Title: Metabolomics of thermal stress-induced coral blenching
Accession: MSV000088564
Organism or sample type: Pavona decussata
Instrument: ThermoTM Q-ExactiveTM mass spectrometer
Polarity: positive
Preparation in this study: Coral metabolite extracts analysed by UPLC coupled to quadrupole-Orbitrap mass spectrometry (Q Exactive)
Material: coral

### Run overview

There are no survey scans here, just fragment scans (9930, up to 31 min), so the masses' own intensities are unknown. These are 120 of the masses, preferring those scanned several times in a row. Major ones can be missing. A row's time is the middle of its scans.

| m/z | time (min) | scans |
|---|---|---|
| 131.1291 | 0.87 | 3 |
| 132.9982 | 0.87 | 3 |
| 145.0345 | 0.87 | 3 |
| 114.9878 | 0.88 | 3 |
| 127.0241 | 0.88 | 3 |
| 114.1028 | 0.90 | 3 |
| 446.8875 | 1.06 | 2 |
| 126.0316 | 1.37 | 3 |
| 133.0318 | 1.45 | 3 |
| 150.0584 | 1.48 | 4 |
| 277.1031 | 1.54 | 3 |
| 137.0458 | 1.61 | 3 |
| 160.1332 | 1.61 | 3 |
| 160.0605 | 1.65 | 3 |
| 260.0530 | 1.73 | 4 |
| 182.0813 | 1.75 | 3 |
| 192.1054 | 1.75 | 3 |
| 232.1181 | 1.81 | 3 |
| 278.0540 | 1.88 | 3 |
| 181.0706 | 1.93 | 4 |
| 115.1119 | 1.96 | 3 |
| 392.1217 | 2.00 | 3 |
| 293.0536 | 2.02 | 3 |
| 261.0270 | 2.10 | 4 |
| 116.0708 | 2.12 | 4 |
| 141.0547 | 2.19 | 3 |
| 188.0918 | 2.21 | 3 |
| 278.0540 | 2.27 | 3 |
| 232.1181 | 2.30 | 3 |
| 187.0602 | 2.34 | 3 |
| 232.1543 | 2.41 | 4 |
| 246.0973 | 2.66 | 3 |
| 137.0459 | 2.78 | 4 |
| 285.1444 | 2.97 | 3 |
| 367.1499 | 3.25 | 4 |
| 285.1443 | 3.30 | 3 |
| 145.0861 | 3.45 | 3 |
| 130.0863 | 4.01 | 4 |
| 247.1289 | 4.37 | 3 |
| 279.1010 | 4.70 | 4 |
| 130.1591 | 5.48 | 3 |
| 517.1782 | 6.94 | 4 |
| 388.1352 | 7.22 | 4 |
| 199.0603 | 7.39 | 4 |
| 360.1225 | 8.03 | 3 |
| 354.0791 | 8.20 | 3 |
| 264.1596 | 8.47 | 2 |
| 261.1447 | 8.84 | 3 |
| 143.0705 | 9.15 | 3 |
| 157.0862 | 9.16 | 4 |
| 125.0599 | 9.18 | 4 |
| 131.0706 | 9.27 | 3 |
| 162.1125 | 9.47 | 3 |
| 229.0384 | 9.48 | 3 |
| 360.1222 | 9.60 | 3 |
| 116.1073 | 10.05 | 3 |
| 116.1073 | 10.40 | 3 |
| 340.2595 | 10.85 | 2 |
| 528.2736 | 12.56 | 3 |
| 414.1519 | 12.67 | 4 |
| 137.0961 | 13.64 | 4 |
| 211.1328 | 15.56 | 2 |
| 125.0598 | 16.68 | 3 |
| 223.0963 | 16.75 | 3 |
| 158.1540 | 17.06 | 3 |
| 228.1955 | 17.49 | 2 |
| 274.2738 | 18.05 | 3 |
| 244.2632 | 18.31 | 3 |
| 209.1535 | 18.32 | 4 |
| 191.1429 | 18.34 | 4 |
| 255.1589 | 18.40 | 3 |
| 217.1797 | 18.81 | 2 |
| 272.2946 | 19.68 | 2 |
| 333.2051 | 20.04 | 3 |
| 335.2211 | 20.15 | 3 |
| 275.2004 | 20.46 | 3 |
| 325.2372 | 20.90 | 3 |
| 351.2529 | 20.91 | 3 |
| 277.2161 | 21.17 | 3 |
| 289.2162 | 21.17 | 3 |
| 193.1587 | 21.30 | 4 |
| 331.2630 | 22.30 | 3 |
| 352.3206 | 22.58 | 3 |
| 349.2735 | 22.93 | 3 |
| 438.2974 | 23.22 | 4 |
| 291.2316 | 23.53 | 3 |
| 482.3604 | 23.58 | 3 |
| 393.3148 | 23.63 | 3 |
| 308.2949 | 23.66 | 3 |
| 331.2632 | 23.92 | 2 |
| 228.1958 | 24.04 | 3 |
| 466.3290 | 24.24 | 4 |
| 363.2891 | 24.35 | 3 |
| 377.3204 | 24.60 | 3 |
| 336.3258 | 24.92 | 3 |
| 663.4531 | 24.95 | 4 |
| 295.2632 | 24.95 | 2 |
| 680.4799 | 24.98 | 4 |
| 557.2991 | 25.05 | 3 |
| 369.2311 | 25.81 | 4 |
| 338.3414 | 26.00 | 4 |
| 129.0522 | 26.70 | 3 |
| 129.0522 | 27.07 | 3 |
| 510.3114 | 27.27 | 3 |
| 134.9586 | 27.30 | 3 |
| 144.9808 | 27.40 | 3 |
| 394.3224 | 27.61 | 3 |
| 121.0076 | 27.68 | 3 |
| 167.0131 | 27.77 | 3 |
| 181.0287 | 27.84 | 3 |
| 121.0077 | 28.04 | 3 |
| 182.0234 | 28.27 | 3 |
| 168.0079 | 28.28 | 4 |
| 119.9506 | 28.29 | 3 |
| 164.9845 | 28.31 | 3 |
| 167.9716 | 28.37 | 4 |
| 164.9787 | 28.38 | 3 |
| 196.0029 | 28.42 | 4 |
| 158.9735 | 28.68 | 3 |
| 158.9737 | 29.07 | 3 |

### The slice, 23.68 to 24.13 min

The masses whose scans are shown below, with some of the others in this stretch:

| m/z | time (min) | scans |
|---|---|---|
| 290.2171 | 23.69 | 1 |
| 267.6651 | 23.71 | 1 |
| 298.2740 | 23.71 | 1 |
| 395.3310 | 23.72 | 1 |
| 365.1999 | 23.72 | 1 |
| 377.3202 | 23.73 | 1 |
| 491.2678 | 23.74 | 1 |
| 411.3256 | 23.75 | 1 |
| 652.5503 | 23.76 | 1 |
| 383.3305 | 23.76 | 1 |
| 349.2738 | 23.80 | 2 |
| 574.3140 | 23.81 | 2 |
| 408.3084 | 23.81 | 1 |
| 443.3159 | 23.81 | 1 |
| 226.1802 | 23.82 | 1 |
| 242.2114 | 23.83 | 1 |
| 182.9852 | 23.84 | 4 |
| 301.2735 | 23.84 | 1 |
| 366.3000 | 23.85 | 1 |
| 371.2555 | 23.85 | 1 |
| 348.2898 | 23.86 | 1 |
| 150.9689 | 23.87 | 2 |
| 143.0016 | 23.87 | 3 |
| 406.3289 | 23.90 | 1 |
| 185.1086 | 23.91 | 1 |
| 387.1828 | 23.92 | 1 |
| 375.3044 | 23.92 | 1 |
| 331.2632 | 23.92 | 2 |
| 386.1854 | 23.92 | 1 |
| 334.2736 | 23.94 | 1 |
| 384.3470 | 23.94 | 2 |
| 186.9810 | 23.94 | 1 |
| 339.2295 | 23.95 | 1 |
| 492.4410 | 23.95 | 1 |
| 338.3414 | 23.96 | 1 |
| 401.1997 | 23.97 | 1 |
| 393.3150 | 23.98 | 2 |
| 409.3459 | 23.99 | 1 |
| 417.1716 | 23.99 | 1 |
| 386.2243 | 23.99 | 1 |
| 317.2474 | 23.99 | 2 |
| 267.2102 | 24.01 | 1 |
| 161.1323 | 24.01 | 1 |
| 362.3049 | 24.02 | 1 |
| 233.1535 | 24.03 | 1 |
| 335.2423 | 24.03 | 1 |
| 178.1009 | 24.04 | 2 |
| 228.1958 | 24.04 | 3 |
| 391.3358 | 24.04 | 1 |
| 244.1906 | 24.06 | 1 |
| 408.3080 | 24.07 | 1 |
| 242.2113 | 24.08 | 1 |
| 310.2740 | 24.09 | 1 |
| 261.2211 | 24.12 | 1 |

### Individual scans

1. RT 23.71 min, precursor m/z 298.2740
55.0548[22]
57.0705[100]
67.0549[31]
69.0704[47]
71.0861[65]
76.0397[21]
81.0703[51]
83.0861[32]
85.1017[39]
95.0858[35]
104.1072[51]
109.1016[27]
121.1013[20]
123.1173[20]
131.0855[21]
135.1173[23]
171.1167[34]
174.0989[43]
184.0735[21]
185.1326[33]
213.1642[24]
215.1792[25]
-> Ion formula C18H36NO2+; adduct and structure open.
Annotated peaks: 135.1173 = C10H15+ | 131.0855 = C10H11+ | 123.1173 = C9H15+ loss of C9H21NO2 | 121.1013 = C9H13+ | 109.1016 = C8H13+ loss of C10H23NO2 | 104.1072 = C5H14NO+ loss of C13H22O | 95.0858 = C7H11+ | 85.1017 = C6H13+ | 83.0861 = C6H11+ | 81.0703 = C6H9+ | 76.0397 = C2H6NO2+ | 71.0861 = C5H11+ | 69.0704 = C5H9+ | 67.0549 = C5H7+ | 57.0705 = C4H9+ | 55.0548 = C4H7+

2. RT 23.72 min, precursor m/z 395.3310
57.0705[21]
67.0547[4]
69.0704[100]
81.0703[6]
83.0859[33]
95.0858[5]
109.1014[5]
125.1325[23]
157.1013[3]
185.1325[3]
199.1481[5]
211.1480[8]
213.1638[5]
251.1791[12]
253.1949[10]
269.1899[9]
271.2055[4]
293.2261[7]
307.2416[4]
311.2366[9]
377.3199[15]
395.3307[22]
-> Ion formula C28H43O+; adduct and structure open. Likely class: Steroids and steroid derivatives.
Annotated peaks: 395.3307 = precursor | 377.3199 = C28H41+ loss of H2O | 311.2366 = C22H31O+ loss of C6H12 | 307.2416 = C23H31+ loss of C5H12O | 293.2261 = C22H29+ loss of C6H14O | 271.2055 = C19H27O+ loss of C9H16 | 269.1899 = C19H25O+ loss of C9H18 | 253.1949 = C19H25+ loss of C9H18O | 251.1791 = C19H23+ loss of C9H20O | 213.1638 = C16H21+ loss of C12H22O | 211.1480 = C16H19+ loss of C12H24O | 199.1481 = C15H19+ loss of C13H24O | 125.1325 = C9H17+ | 109.1014 = C8H13+ | 95.0858 = C7H11+ | 83.0859 = C6H11+ | 81.0703 = C6H9+ | 69.0704 = C5H9+ | 57.0705 = C4H9+

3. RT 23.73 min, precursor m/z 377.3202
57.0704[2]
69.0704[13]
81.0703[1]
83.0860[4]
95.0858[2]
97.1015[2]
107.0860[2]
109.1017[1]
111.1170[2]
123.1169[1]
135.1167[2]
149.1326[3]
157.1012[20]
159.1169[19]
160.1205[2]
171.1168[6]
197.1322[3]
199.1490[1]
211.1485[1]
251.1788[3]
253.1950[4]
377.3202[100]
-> Ion formula C28H41+; adduct and structure open.
Possible structures for C28H44O2 [M+H-2H2O]+ (probability): 6% CC1=C(C=CC2=CCCC3(C)C2CCC3C(C)C=CC(C)C(C)C)CC(O)CC1O | 5% CC(C)C(C)C=CC(C)C1CCC2C3=C(CCC21C)C1(C)CCC(O)CC1(O)C=C3 (in silico) | 89% other
Annotated peaks: 377.3202 = precursor | 253.1950 = C19H25+ loss of C9H16 | 211.1485 = C16H19+ loss of C12H22 | 199.1490 = C15H19+ loss of C13H22 | 197.1322 = C15H17+ loss of C13H24 | 171.1168 = C13H15+ | 159.1169 = C12H15+ | 157.1012 = C12H13+ | 149.1326 = C11H17+ | 135.1167 = C10H15+ | 123.1169 = C9H15+ | 111.1170 = C8H15+ | 109.1017 = C8H13+ | 107.0860 = C8H11+ | 97.1015 = C7H13+ | 95.0858 = C7H11+ | 83.0860 = C6H11+ | 81.0703 = C6H9+ | 69.0704 = C5H9+ | 57.0704 = C4H9+

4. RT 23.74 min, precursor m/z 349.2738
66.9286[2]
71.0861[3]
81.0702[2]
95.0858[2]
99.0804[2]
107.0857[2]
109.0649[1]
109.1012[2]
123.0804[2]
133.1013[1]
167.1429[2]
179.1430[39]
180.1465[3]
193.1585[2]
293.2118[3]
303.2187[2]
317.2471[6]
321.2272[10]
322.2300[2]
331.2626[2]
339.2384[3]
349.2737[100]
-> Ion formula C22H37O3+; adduct and structure open.
Annotated peaks: 349.2737 = precursor | 331.2626 = C22H35O2+ loss of H2O | 317.2471 = C21H33O2+ loss of CH4O | 293.2118 = C18H29O3+ loss of C4H8 | 193.1585 = C13H21O+ loss of C9H16O2 | 179.1430 = C12H19O+ loss of C10H18O2 | 167.1429 = C11H19O+ loss of C11H18O2 | 123.0804 = C8H11O+ | 109.1012 = C8H13+ | 107.0857 = C8H11+ | 99.0804 = C6H11O+ | 95.0858 = C7H11+ | 81.0702 = C6H9+ | 71.0861 = C5H11+

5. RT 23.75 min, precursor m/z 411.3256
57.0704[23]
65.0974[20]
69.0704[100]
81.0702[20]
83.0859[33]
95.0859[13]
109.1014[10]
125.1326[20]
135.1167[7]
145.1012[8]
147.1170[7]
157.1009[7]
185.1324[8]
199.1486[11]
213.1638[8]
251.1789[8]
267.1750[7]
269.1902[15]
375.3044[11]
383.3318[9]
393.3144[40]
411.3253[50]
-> Ion formula C28H43O2+; adduct and structure open. Likely class: Steroids and steroid derivatives.
Annotated peaks: 411.3253 = precursor | 393.3144 = C28H41O+ loss of H2O | 383.3318 = C27H43O+ loss of CO | 375.3044 = C28H39+ loss of 2 H2O | 269.1902 = C19H25O+ loss of C9H18O | 267.1750 = C19H23O+ loss of C9H20O | 251.1789 = C19H23+ loss of C9H20O2 | 213.1638 = C16H21+ loss of C12H22O2 | 199.1486 = C15H19+ | 185.1324 = C14H17+ | 157.1009 = C12H13+ | 147.1170 = C11H15+ | 145.1012 = C11H13+ | 135.1167 = C10H15+ | 125.1326 = C9H17+ | 109.1014 = C8H13+ | 95.0859 = C7H11+ | 83.0859 = C6H11+ | 81.0702 = C6H9+ | 69.0704 = C5H9+ | 57.0704 = C4H9+

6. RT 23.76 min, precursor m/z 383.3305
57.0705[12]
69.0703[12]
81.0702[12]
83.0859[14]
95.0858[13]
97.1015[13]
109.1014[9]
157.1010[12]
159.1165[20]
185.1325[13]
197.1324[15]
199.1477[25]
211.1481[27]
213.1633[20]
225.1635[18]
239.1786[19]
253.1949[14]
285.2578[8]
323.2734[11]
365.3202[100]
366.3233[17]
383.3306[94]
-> Ion formula C27H43O+; adduct and structure open. Likely class: Steroids and steroid derivatives.
Annotated peaks: 383.3306 = precursor | 365.3202 = C27H41+ loss of H2O | 323.2734 = C24H35+ loss of C3H8O | 285.2578 = C21H33+ loss of C6H10O | 253.1949 = C19H25+ loss of C8H18O | 225.1635 = C17H21+ loss of C10H22O | 213.1633 = C16H21+ loss of C11H22O | 211.1481 = C16H19+ loss of C11H24O | 199.1477 = C15H19+ loss of C12H24O | 197.1324 = C15H17+ loss of C12H26O | 185.1325 = C14H17+ loss of C13H26O | 159.1165 = C12H15+ | 157.1010 = C12H13+ | 109.1014 = C8H13+ | 97.1015 = C7H13+ | 95.0858 = C7H11+ | 83.0859 = C6H11+ | 81.0702 = C6H9+ | 69.0703 = C5H9+ | 57.0705 = C4H9+

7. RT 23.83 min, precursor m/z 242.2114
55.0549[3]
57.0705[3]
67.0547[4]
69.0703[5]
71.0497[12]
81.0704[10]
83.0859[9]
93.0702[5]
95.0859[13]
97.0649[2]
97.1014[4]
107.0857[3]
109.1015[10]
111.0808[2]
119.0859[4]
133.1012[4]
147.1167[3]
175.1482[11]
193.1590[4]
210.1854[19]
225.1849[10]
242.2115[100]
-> Ion formula C14H28NO2+; adduct and structure open.
Annotated peaks: 242.2115 = precursor | 225.1849 = C14H25O2+ loss of NH3 | 210.1854 = C13H24NO+ loss of CH4O | 193.1590 = C13H21O+ | 175.1482 = C13H19+ | 147.1167 = C11H15+ | 133.1012 = C10H13+ | 119.0859 = C9H11+ | 111.0808 = C7H11O+ loss of C7H17NO | 109.1015 = C8H13+ loss of C6H15NO2 | 107.0857 = C8H11+ | 97.1014 = C7H13+ loss of C7H15NO2 | 97.0649 = C6H9O+ loss of C8H19NO | 95.0859 = C7H11+ loss of C7H17NO2 | 93.0702 = C7H9+ | 83.0859 = C6H11+ loss of C8H17NO2 | 81.0704 = C6H9+ loss of C8H19NO2 | 71.0497 = C4H7O+ loss of C10H21NO | 69.0703 = C5H9+ loss of C9H19NO2 | 67.0547 = C5H7+ loss of C9H21NO2 | 57.0705 = C4H9+ loss of C10H19NO2 | 55.0549 = C4H7+ loss of C10H21NO2

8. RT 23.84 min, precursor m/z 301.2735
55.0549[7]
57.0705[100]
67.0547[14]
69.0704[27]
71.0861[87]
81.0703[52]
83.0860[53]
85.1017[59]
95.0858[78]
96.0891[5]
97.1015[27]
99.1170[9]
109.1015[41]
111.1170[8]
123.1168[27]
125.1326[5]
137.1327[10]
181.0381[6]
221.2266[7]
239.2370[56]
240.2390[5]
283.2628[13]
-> Ion C18H37O3+, likely [M+H]+ of C18H36O3; structure open.
Possible structures for C18H36O3 [M+H]+ (probability): 50% 2-Hydroxyethyl palmitate, CCCCCCCCCCCCCCCC(=O)OCCO | 4% 2-hydroxypropyl pentadecanoate, CCCCCCCCCCCCCCC(=O)OCC(C)O | 46% other
Annotated peaks: 283.2628 = C18H35O2+ loss of H2O | 239.2370 = C16H31O+ loss of C2H6O2 | 221.2266 = C16H29+ | 137.1327 = C10H17+ | 125.1326 = C9H17+ loss of C9H20O3 | 123.1168 = C9H15+ | 111.1170 = C8H15+ loss of C10H22O3 | 109.1015 = C8H13+ | 99.1170 = C7H15+ | 97.1015 = C7H13+ | 95.0858 = C7H11+ | 85.1017 = C6H13+ | 83.0860 = C6H11+ | 81.0703 = C6H9+ | 71.0861 = C5H11+ | 69.0704 = C5H9+ | 67.0547 = C5H7+ | 57.0705 = C4H9+ | 55.0549 = C4H7+

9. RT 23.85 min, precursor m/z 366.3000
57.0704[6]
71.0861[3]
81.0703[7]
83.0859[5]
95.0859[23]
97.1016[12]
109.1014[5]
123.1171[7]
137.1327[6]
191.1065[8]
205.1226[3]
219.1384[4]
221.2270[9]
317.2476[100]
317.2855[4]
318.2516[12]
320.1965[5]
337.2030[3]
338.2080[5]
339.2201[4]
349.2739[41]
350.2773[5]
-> Ion formula C22H40NO3+; adduct and structure open.
Annotated peaks: 349.2739 = C22H37O3+ loss of NH3 | 317.2476 = C21H33O2+ | 221.2270 = C16H29+ loss of C6H11NO3 | 191.1065 = C12H15O2+ | 137.1327 = C10H17+ | 123.1171 = C9H15+ | 109.1014 = C8H13+ | 97.1016 = C7H13+ | 95.0859 = C7H11+ | 83.0859 = C6H11+ | 81.0703 = C6H9+ | 57.0704 = C4H9+

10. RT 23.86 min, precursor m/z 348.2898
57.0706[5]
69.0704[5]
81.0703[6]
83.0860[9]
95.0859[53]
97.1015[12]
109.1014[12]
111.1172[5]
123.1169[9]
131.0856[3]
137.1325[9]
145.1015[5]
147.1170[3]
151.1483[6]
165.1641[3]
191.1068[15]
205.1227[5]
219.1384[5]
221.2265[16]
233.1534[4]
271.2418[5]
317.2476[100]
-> Ion formula C22H38NO2+; adduct and structure open.
Annotated peaks: 317.2476 = C21H33O2+ loss of CH5N | 271.2418 = C20H31+ loss of C2H7NO2 | 233.1534 = C15H21O2+ loss of C7H17N | 221.2265 = C16H29+ loss of C6H9NO2 | 219.1384 = C14H19O2+ loss of C8H19N | 205.1227 = C13H17O2+ loss of C9H21N | 191.1068 = C12H15O2+ loss of C10H23N | 151.1483 = C11H19+ loss of C11H19NO2 | 145.1015 = C11H13+ | 137.1325 = C10H17+ | 123.1169 = C9H15+ | 111.1172 = C8H15+ | 109.1014 = C8H13+ | 97.1015 = C7H13+ | 95.0859 = C7H11+ | 83.0860 = C6H11+ | 81.0703 = C6H9+ | 69.0704 = C5H9+ | 57.0706 = C4H9+

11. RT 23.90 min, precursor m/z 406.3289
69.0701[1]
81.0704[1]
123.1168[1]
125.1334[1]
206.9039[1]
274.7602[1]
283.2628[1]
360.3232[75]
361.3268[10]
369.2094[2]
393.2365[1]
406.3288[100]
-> Ion C23H45NNaO3+, likely [M+Na]+ of C23H45NO3; structure open. Another ion of the same compound would help confirm this.
Annotated peaks: 406.3288 = precursor | 360.3232 = C22H43NNaO+ loss of CH2O2

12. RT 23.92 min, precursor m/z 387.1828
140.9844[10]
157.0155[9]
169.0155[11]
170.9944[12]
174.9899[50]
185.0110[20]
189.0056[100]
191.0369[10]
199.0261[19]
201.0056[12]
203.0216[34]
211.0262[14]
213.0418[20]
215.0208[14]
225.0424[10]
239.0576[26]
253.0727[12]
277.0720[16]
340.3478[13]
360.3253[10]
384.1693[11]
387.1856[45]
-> No confident formula. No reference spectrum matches.

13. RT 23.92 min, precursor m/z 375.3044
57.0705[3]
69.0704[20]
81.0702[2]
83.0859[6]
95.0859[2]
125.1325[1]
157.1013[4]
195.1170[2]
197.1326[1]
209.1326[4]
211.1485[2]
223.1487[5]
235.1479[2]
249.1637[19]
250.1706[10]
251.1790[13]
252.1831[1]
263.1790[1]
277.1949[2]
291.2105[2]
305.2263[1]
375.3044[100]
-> Ion formula C28H39+; adduct and structure open.
Annotated peaks: 375.3044 = precursor | 305.2263 = C23H29+ loss of C5H10 | 291.2105 = C22H27+ loss of C6H12 | 277.1949 = C21H25+ loss of C7H14 | 263.1790 = C20H23+ loss of C8H16 | 251.1790 = C19H23+ loss of C9H16 | 249.1637 = C19H21+ loss of C9H18 | 235.1479 = C18H19+ loss of C10H20 | 223.1487 = C17H19+ loss of C11H20 | 211.1485 = C16H19+ loss of C12H20 | 209.1326 = C16H17+ loss of C12H22 | 197.1326 = C15H17+ loss of C13H22 | 195.1170 = C15H15+ loss of C13H24 | 157.1013 = C12H13+ | 125.1325 = C9H17+ | 95.0859 = C7H11+ | 83.0859 = C6H11+ | 81.0702 = C6H9+ | 69.0704 = C5H9+ | 57.0705 = C4H9+

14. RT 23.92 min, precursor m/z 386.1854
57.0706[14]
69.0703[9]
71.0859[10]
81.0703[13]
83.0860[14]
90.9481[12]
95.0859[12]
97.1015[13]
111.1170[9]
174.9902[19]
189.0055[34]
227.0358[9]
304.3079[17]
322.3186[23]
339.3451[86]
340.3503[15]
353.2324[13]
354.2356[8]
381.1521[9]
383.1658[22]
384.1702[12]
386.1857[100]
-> Small ions: 111.1170 C8H15+, 97.1015 C7H13+, 95.0859 C7H11+, 83.0860 C6H11+, 81.0703 C6H9+, 71.0859 C5H11+, 69.0703 C5H9+, 57.0706 C4H9+. No confident formula. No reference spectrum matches.

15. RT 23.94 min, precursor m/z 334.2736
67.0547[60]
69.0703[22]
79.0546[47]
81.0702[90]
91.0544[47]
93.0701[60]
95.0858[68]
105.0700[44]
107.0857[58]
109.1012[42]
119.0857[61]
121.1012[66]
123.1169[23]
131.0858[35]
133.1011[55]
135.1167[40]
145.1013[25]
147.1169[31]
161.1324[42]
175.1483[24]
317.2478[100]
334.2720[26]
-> Ion formula C21H36NO2+; adduct and structure open.
Annotated peaks: 334.2720 = precursor | 317.2478 = C21H33O2+ loss of NH3 | 175.1483 = C13H19+ loss of C8H17NO2 | 161.1324 = C12H17+ loss of C9H19NO2 | 147.1169 = C11H15+ loss of C10H21NO2 | 145.1013 = C11H13+ loss of C10H23NO2 | 135.1167 = C10H15+ loss of C11H21NO2 | 133.1011 = C10H13+ | 131.0858 = C10H11+ | 123.1169 = C9H15+ | 121.1012 = C9H13+ | 119.0857 = C9H11+ | 109.1012 = C8H13+ | 107.0857 = C8H11+ | 105.0700 = C8H9+ | 95.0858 = C7H11+ | 93.0701 = C7H9+ | 91.0544 = C7H7+ | 81.0702 = C6H9+ | 79.0546 = C6H7+ | 69.0703 = C5H9+ | 67.0547 = C5H7+

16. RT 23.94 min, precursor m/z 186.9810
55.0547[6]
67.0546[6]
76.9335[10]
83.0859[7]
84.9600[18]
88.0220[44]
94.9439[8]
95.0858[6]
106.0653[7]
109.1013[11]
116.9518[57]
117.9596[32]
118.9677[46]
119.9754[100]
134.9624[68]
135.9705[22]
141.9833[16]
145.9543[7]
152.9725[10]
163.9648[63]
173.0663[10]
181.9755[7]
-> Reads as inorganic or metal-containing ion.

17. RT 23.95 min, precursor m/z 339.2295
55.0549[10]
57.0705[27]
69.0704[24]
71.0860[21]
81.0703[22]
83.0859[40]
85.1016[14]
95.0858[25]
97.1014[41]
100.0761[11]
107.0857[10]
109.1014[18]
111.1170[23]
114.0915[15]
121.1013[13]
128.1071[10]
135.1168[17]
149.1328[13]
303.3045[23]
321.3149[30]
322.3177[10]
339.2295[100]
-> Ion formula C21H32NaO2+; adduct and structure open. Another ion of the same compound would help confirm this.
Annotated peaks: 339.2295 = precursor | 149.1328 = C11H17+ loss of C10H15NaO2 | 135.1168 = C10H15+ | 121.1013 = C9H13+ | 111.1170 = C8H15+ | 109.1014 = C8H13+ | 107.0857 = C8H11+ | 97.1014 = C7H13+ | 95.0858 = C7H11+ | 85.1016 = C6H13+ | 83.0859 = C6H11+ | 81.0703 = C6H9+ | 71.0860 = C5H11+ | 69.0704 = C5H9+ | 57.0705 = C4H9+ | 55.0549 = C4H7+

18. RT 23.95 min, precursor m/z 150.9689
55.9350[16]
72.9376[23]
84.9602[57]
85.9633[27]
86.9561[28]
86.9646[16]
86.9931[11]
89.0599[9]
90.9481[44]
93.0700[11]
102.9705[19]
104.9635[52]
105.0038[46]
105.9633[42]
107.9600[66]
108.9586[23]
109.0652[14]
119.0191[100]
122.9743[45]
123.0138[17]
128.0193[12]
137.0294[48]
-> Neutral losses: CO to 122.9743, C2H2O to 108.9586, CH2O2 to 104.9635, C2H4O2 to 90.9481. No confident formula. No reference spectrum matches.

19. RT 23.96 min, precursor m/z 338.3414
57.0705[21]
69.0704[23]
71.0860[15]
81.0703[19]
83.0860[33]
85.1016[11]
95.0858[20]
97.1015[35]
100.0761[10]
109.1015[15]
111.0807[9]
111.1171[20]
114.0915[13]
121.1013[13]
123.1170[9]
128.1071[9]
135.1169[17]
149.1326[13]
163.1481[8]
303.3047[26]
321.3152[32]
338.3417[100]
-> Ion formula C22H44NO+; adduct and structure open. Likely class: Fatty Acyls. Possibly formed in the source.
Annotated peaks: 338.3417 = precursor | 321.3152 = C22H41O+ loss of NH3 | 303.3047 = C22H39+ loss of H2O + NH3 | 163.1481 = C12H19+ | 149.1326 = C11H17+ | 135.1169 = C10H15+ | 128.1071 = C7H14NO+ | 123.1170 = C9H15+ | 121.1013 = C9H13+ | 114.0915 = C6H12NO+ | 111.1171 = C8H15+ | 111.0807 = C7H11O+ | 109.1015 = C8H13+ | 100.0761 = C5H10NO+ | 97.1015 = C7H13+ | 95.0858 = C7H11+ | 85.1016 = C6H13+ | 83.0860 = C6H11+ | 81.0703 = C6H9+ | 71.0860 = C5H11+ | 69.0704 = C5H9+ | 57.0705 = C4H9+

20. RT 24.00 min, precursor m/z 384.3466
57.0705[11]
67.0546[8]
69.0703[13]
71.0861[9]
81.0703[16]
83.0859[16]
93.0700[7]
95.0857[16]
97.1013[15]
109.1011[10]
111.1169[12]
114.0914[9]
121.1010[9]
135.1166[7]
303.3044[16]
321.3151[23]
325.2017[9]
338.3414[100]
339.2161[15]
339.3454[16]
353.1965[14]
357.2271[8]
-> Elutes with scan 11, and together they fit one molecule, C23H45NO3, as [M+Na]+ there and [M+H]+ here. That would make the ion C23H46NO3+.
Annotated peaks: 338.3414 = C22H44NO+ loss of CH2O2 | 321.3151 = C22H41O+ loss of CH5NO2 | 303.3044 = C22H39+ | 135.1166 = C10H15+ | 121.1010 = C9H13+ | 114.0914 = C6H12NO+ | 111.1169 = C8H15+ | 109.1011 = C8H13+ | 97.1013 = C7H13+ | 95.0857 = C7H11+ | 93.0700 = C7H9+ | 83.0859 = C6H11+ | 81.0703 = C6H9+ | 71.0861 = C5H11+ | 69.0703 = C5H9+ | 67.0546 = C5H7+ | 57.0705 = C4H9+

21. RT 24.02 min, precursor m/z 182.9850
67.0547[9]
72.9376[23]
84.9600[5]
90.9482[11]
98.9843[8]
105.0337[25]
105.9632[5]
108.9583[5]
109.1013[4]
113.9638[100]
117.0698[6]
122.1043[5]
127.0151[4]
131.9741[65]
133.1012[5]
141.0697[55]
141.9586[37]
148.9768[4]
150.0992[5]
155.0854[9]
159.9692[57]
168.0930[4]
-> Reads as inorganic or metal-containing ion.

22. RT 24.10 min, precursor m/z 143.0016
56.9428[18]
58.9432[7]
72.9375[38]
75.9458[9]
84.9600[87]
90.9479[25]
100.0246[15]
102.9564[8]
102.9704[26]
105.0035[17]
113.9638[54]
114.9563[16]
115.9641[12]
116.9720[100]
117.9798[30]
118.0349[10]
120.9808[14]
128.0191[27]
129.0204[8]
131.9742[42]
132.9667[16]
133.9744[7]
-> Reads as inorganic or metal-containing ion.

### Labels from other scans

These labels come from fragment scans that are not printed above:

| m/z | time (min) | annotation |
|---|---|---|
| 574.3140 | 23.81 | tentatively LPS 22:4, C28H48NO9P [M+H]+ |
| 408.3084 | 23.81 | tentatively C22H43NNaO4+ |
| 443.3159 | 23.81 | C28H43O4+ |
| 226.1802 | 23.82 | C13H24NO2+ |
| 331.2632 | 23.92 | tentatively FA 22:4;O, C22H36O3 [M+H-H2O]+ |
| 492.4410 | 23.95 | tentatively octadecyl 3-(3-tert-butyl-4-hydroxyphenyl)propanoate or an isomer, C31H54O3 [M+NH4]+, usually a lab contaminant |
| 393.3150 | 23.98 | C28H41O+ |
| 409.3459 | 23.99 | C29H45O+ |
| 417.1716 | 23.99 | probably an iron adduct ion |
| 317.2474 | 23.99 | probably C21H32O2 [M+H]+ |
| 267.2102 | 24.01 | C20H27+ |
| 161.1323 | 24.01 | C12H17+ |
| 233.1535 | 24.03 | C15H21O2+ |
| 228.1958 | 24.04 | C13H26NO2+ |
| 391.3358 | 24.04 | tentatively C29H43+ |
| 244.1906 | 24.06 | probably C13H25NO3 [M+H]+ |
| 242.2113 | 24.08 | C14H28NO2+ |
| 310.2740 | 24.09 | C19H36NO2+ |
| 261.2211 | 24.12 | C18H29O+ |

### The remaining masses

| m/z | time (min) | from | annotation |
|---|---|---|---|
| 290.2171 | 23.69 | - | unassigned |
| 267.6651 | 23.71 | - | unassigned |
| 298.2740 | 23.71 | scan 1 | C18H36NO2+ |
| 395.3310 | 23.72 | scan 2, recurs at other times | C28H43O+ (perhaps background, or a peak's tail) |
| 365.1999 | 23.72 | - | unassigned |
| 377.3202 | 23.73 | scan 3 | C28H41+ |
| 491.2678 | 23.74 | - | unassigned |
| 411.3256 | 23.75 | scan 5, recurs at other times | C28H43O2+ (perhaps background, or a peak's tail) |
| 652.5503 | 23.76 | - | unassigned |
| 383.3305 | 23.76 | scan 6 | C27H43O+ |
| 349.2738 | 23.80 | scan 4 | C22H37O3+ |
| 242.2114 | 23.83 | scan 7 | C14H28NO2+ |
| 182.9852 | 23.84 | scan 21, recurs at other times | probably an inorganic or metal-containing ion (perhaps background, or a peak's tail) |
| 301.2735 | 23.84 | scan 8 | probably C18H36O3 [M+H]+ |
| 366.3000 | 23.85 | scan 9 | C22H40NO3+ |
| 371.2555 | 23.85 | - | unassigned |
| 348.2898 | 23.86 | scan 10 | C22H38NO2+ |
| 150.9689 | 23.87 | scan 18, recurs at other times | unassigned (perhaps background, or a peak's tail) |
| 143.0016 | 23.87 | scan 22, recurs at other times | probably an inorganic or metal-containing ion (perhaps background, or a peak's tail) |
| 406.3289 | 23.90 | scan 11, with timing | probably [M+Na]+ of the molecule that gives 384.3470 (C23H45NO3) |
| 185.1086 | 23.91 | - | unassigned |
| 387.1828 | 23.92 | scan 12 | unassigned |
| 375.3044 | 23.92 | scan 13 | C28H39+ |
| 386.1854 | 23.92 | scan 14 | unassigned |
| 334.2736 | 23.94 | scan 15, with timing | probably [M+NH4]+ of the molecule that gives 317.2474 (C21H32O2) |
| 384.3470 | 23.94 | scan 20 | probably C23H45NO3 [M+H]+ |
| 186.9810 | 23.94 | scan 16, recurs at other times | probably an inorganic or metal-containing ion (perhaps background, or a peak's tail) |
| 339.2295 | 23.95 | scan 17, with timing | probably [M+Na]+ of the molecule that gives 317.2474 (C21H32O2) |
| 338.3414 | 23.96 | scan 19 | C22H44NO+ |
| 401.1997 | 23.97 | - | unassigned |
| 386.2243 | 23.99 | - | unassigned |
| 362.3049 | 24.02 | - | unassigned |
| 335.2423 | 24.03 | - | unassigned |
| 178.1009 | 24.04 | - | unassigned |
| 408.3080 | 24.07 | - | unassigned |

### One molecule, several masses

- At 23.94 min, 2 masses probably come from one molecule, C23H45NO3: 384.3470 [M+H]+ and 406.3289 [M+Na]+.
- At 23.99 min, 3 masses probably come from one molecule, C21H32O2: 317.2474 [M+H]+, 339.2295 [M+Na]+ and 334.2736 [M+NH4]+.